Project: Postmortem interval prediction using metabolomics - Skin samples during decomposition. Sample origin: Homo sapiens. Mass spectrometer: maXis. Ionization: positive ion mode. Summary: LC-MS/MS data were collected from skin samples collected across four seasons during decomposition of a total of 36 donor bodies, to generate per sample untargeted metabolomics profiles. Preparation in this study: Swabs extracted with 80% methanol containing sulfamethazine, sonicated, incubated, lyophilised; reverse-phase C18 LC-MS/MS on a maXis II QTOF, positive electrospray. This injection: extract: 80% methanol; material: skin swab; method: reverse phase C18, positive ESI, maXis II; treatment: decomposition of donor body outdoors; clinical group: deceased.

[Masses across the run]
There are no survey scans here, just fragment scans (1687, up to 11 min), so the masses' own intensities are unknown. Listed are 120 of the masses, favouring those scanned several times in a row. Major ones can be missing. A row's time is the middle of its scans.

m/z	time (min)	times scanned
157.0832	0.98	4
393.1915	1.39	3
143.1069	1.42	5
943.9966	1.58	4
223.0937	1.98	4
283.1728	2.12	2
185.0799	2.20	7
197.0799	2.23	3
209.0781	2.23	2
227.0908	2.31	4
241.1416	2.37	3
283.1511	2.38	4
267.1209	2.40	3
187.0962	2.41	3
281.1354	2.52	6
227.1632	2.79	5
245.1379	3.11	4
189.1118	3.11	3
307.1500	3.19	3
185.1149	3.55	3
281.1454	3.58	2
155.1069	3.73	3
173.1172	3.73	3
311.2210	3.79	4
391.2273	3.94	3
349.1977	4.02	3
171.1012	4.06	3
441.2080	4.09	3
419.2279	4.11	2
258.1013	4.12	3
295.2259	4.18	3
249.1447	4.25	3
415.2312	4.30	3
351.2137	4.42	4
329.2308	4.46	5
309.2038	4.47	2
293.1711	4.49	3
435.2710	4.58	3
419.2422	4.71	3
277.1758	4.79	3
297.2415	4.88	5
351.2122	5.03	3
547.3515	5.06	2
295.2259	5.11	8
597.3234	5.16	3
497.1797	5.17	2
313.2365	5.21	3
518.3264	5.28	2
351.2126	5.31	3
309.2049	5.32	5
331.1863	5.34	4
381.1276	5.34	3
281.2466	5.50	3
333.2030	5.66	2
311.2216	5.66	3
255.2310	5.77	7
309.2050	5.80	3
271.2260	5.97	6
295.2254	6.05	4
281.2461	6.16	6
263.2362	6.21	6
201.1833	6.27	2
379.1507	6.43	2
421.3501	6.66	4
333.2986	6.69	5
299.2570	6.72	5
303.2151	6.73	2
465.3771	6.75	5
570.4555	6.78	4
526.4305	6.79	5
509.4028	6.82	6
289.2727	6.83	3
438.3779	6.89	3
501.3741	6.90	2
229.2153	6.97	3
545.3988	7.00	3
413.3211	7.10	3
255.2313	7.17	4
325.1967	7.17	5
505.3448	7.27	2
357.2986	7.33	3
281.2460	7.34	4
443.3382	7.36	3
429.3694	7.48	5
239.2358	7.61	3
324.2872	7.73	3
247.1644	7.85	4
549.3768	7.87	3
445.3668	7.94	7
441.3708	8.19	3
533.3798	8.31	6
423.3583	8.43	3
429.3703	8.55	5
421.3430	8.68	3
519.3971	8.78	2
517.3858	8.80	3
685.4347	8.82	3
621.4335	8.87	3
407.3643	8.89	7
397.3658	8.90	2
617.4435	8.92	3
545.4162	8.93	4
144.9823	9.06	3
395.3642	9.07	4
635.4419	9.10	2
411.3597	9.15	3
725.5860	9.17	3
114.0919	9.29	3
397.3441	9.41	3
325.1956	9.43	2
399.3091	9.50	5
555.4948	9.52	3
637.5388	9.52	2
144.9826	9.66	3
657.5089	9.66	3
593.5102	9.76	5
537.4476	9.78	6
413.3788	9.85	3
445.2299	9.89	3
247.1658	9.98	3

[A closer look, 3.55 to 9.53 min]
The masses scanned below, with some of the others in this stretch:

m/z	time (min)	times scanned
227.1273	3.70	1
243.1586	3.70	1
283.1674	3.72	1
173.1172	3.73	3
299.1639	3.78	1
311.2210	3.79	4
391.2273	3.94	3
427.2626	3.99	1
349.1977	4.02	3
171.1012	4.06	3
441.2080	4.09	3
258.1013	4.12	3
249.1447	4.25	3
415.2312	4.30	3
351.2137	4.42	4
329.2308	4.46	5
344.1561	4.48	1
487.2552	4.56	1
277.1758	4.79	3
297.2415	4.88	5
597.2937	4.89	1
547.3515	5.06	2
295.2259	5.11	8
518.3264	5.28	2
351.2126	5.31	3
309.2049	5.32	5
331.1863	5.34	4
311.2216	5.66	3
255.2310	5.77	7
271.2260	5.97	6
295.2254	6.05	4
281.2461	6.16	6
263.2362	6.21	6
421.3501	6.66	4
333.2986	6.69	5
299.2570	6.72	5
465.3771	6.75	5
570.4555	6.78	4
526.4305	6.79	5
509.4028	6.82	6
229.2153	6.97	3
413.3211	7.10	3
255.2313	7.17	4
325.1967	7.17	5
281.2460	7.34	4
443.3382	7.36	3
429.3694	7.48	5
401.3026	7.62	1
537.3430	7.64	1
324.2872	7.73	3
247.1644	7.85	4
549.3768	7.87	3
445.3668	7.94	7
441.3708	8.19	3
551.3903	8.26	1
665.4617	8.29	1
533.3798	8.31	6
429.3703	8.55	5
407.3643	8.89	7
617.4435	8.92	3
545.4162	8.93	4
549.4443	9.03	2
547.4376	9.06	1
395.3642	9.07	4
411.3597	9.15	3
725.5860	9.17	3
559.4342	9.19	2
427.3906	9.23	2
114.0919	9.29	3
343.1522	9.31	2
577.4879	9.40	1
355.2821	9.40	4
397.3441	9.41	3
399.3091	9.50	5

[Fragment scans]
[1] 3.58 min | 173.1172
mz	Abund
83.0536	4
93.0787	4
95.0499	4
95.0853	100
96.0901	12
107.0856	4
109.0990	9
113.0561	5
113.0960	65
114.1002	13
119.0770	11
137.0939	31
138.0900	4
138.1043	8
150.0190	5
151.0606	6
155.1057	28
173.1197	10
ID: Ion C9H17O3+, likely [M+H]+ of C9H16O3; structure open. A better scan would help confirm this. Confidence 0.86.
Peak assignments: 95.0499 = C6H7O+; 95.0853 = C7H11+ (C2H6O3 lost); 107.0856 = C8H11+; 113.0960 = C7H13O+ (C2H4O2 lost); 155.1057 = C9H15O2+ (H2O lost)

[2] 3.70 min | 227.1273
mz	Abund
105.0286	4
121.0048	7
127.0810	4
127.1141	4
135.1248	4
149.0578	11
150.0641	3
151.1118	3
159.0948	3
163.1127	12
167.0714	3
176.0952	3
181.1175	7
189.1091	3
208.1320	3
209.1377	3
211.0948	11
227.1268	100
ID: Tentative composition C12H19O4+.

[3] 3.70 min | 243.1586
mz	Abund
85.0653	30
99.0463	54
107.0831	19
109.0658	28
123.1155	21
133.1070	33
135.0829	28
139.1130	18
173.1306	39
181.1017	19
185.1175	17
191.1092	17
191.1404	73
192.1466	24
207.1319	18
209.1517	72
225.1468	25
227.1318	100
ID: Tentative composition C13H23O4+. A better scan would help confirm this. Much of the strong signal is not assigned to this ion.

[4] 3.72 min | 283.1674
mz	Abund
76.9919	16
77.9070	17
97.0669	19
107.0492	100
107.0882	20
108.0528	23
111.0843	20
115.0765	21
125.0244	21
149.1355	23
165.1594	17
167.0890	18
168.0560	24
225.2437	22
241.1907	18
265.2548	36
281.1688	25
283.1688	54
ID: Tentative composition C19H23O2+. A better scan would help confirm this. Much of the strong signal is not assigned to this ion.

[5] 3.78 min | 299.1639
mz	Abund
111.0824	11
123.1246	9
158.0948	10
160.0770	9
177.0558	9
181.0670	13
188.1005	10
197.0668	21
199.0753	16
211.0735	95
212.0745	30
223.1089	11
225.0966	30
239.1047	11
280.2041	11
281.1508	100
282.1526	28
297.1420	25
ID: Tentative composition C19H23O3+. Confidence 0.83.
Peak assignments: 177.0558 = C10H9O3+; 199.0753 = C13H11O2+; 211.0735 = C14H11O2+ (C5H12O lost); 239.1047 = C16H15O2+ (C3H8O lost); 281.1508 = C19H21O2+ (H2O lost)
Structure candidates for C19H22O3 [M+H]+, most likely first: Deoxyneocryptotanshinone, CC(C)C1=C(O)c2ccc3c(c2C(=O)C1=O)CCCC3(C)C (10%); CC(CO)C1=Cc2ccc3c(c2C(=O)C1=O)CCCC3(C)C (5%); none of these (85%)

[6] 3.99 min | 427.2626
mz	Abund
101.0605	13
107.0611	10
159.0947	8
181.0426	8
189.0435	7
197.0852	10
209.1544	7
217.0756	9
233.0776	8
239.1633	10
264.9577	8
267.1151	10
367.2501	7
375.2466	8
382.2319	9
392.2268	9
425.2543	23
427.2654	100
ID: Losses from the precursor: H2O + NH3 to 392.2268. Formula: undetermined. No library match.

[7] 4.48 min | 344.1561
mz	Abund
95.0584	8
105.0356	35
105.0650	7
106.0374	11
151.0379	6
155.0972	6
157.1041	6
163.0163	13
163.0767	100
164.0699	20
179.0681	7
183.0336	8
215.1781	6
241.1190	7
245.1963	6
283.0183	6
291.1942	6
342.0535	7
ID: [M+H]+ of C20H22O5; best candidate, uncertain: Di(propylene glycol) dibenzoate, CC(COCC(C)OC(=O)c1ccccc1)OC(=O)c1ccccc1. The selected precursor is its M+1 isotope peak. Confidence 0.63.

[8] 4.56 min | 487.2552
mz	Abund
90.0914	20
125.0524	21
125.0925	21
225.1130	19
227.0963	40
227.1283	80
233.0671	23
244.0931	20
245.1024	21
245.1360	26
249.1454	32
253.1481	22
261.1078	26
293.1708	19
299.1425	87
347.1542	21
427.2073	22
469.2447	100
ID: Losses from the precursor: H2O to 469.2447. Fragments with one fitting formula: 90.0914 C4H12NO+. Tentative formulas, best first: C25H35N4O6+ 0.18. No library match.

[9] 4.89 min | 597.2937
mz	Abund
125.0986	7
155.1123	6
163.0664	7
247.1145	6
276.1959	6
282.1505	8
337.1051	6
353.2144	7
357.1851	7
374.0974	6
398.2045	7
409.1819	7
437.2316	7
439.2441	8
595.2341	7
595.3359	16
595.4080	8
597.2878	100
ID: Tentative composition C28H46NaO12+. This ion alone may not settle the call.

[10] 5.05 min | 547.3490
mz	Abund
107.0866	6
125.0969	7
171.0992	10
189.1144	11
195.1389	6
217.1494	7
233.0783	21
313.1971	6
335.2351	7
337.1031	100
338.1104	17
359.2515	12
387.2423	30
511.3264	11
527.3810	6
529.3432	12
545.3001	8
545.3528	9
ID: Losses from the precursor: H2O to 529.3432, 2 H2O to 511.3264. Fragments with one fitting formula: 107.0866 C8H11+. Formula: undetermined. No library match.

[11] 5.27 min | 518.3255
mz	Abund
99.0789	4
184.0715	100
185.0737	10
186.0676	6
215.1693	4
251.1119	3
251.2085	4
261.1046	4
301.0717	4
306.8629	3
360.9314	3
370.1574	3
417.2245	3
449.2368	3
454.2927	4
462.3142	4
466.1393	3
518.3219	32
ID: Tentative composition C26H49NO7P+. Confidence 0.63.
Peak assignments: 184.0715 = C5H15NO4P+; 454.2927 = C21H45NO7P+ (C5H4 lost); 518.3219 = precursor

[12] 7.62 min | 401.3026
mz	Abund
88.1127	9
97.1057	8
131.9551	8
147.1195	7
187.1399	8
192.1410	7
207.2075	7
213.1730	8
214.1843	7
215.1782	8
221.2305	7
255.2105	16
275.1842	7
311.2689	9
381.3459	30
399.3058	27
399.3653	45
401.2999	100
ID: Tentative composition C24H42NaO3+. This ion alone may not settle the call.

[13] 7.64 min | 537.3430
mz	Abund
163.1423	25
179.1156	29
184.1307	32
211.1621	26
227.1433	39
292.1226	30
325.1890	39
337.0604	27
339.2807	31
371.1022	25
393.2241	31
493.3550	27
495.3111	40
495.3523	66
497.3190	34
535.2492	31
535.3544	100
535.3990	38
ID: Losses from the precursor: CO2 to 493.3550. Formula: undetermined. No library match.

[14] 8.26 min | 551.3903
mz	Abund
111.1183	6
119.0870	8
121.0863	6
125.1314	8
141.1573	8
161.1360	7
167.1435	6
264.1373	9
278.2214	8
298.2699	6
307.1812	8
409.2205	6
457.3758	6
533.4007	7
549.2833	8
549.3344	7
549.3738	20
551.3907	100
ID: Fragments with one fitting formula: 125.1314 C9H17+, 111.1183 C8H15+. Formula: undetermined. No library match.

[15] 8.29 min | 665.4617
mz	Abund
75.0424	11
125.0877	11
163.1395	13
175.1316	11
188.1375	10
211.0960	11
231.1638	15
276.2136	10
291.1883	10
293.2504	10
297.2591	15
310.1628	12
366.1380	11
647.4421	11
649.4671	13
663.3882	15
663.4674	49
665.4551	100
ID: Tentative composition C36H66NaO9+. This ion alone may not settle the call.

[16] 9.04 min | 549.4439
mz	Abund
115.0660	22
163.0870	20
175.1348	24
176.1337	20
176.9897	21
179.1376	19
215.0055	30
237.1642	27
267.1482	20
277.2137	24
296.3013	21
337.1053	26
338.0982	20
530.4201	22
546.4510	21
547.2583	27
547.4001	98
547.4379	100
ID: Tentative composition C32H62NaO5+. This ion alone may not settle the call. Much of the strong signal is not assigned to this ion.

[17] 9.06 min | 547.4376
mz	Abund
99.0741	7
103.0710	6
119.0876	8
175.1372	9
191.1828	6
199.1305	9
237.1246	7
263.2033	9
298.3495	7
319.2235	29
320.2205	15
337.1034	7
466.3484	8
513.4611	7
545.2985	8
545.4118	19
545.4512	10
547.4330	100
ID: Tentative composition C32H60NaO5+. This ion alone may not settle the call.

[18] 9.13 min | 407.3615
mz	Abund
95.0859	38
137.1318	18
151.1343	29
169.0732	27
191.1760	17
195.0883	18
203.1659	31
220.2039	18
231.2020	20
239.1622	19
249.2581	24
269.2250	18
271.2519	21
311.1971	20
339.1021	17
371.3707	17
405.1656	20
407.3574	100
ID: Tentative formulas, best first: C25H47N2O2+ 0.24. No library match.

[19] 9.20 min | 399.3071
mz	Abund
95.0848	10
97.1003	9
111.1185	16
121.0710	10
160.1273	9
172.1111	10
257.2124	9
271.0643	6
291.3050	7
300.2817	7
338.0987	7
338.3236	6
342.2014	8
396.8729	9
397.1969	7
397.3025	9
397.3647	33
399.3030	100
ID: Fragments with one fitting formula: 111.1185 C8H15+, 97.1003 C7H13+. Formula: undetermined. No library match.

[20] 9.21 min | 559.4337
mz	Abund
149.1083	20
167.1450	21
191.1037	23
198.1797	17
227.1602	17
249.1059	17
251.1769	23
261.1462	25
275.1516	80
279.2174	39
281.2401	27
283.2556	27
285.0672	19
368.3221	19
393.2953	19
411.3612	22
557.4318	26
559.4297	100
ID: Tentative composition C35H59O5+. A better scan would help confirm this. Much of the strong signal is not assigned to this ion.

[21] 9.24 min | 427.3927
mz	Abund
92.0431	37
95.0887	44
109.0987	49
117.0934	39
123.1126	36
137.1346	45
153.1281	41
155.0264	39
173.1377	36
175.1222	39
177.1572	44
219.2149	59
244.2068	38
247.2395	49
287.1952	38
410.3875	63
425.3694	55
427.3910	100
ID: Tentative composition C30H51O+. Much of the strong signal is not assigned to this ion.

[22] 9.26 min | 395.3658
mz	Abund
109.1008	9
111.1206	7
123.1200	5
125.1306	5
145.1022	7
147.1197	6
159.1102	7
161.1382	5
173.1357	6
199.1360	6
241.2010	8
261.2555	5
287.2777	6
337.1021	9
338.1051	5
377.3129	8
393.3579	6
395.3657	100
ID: Tentative composition C29H47+. A better scan would help confirm this.

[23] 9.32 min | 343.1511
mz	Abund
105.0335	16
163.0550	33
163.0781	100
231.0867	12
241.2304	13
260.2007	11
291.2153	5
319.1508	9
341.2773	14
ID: [M+H]+ of C20H22O5, probably Di(propylene glycol) dibenzoate, CC(COCC(C)OC(=O)c1ccccc1)OC(=O)c1ccccc1. Much of the strong signal is not assigned to this ion.

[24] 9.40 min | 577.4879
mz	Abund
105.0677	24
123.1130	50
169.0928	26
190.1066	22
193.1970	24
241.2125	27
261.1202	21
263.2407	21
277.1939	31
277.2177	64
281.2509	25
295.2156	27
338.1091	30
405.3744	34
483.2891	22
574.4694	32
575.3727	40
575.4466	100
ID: Tentative composition C36H65O5+. A better scan would help confirm this. Much of the strong signal is not assigned to this ion.

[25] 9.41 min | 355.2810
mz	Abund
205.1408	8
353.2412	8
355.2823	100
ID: Tentative composition C21H39O4+. A better scan would help confirm this.

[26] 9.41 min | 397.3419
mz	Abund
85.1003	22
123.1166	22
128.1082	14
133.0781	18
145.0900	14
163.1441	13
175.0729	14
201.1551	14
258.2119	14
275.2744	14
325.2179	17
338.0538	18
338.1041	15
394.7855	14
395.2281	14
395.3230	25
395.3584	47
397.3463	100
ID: Tentative composition C28H45O+. A better scan would help confirm this. Much of the strong signal is not assigned to this ion.

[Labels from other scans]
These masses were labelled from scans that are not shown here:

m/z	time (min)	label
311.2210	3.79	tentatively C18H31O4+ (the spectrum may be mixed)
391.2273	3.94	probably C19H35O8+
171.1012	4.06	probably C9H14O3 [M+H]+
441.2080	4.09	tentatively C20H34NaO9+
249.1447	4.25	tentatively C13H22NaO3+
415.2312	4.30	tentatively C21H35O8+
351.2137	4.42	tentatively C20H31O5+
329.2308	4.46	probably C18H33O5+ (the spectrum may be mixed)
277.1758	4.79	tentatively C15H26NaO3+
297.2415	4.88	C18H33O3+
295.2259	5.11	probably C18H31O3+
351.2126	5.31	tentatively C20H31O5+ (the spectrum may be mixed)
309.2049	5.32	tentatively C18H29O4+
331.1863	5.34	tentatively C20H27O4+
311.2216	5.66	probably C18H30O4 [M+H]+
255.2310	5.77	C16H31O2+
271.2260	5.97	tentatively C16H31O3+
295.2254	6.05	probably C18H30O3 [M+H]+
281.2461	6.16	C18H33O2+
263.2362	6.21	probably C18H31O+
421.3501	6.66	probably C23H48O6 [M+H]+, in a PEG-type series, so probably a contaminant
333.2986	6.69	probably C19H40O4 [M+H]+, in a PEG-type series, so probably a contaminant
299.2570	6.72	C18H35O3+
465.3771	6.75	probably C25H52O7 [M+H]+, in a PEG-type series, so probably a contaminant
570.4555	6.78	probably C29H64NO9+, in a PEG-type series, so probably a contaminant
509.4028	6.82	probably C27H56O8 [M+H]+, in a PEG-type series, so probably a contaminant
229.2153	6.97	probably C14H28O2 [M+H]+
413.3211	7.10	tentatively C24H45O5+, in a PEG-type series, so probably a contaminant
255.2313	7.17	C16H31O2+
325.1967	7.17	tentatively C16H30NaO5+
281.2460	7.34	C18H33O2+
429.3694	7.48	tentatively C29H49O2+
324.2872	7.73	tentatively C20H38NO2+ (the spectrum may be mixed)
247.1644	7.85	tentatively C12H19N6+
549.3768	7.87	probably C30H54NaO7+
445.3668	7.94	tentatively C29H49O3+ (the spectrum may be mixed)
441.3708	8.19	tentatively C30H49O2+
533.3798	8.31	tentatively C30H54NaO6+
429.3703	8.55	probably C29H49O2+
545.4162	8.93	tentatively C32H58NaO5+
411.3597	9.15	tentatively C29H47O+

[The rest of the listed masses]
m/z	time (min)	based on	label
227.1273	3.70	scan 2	tentatively C12H19O4+
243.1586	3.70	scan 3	tentatively C13H23O4+ (the spectrum may be mixed)
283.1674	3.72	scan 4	tentatively C19H23O2+ (the spectrum may be mixed)
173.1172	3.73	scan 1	probably C9H16O3 [M+H]+
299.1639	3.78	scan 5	tentatively C19H23O3+
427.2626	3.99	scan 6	unknown
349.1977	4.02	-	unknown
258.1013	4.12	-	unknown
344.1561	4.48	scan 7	perhaps an isotope peak of C20H23O5+
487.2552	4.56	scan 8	unknown
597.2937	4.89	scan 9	tentatively C28H46NaO12+
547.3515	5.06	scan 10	unknown
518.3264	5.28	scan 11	tentatively C26H49NO7P+
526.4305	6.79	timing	probably [M+NH4]+ of the molecule that gives 509.4028 (C27H56O8), in a PEG-type series, so probably a contaminant
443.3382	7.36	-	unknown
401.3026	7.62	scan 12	tentatively C24H42NaO3+
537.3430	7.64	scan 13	unknown
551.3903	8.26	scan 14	unknown
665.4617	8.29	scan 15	tentatively C36H66NaO9+
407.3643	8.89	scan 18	unknown
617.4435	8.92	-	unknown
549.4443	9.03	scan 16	tentatively C32H62NaO5+ (the spectrum may be mixed)
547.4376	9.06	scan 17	tentatively C32H60NaO5+
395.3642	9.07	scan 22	tentatively C29H47+
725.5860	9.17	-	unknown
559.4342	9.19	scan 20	tentatively C35H59O5+ (the spectrum may be mixed)
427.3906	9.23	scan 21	tentatively C30H51O+ (the spectrum may be mixed)
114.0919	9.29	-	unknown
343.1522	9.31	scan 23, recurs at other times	likely Di(propylene glycol) dibenzoate, C20H22O5 [M+H]+ (the spectrum may be mixed), usually a lab contaminant (perhaps background, or a peak's tail)
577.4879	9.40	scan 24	tentatively C36H65O5+ (the spectrum may be mixed)
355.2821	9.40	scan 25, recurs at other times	tentatively C21H39O4+ (perhaps background, or a peak's tail)
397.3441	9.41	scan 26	tentatively C28H45O+ (the spectrum may be mixed)
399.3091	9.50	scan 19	unknown

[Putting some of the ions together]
- At 6.82 min, 2 masses probably come from one molecule, C27H56O8, in a PEG-type series, so probably a contaminant: 509.4028 [M+H]+ and 526.4305 [M+NH4]+.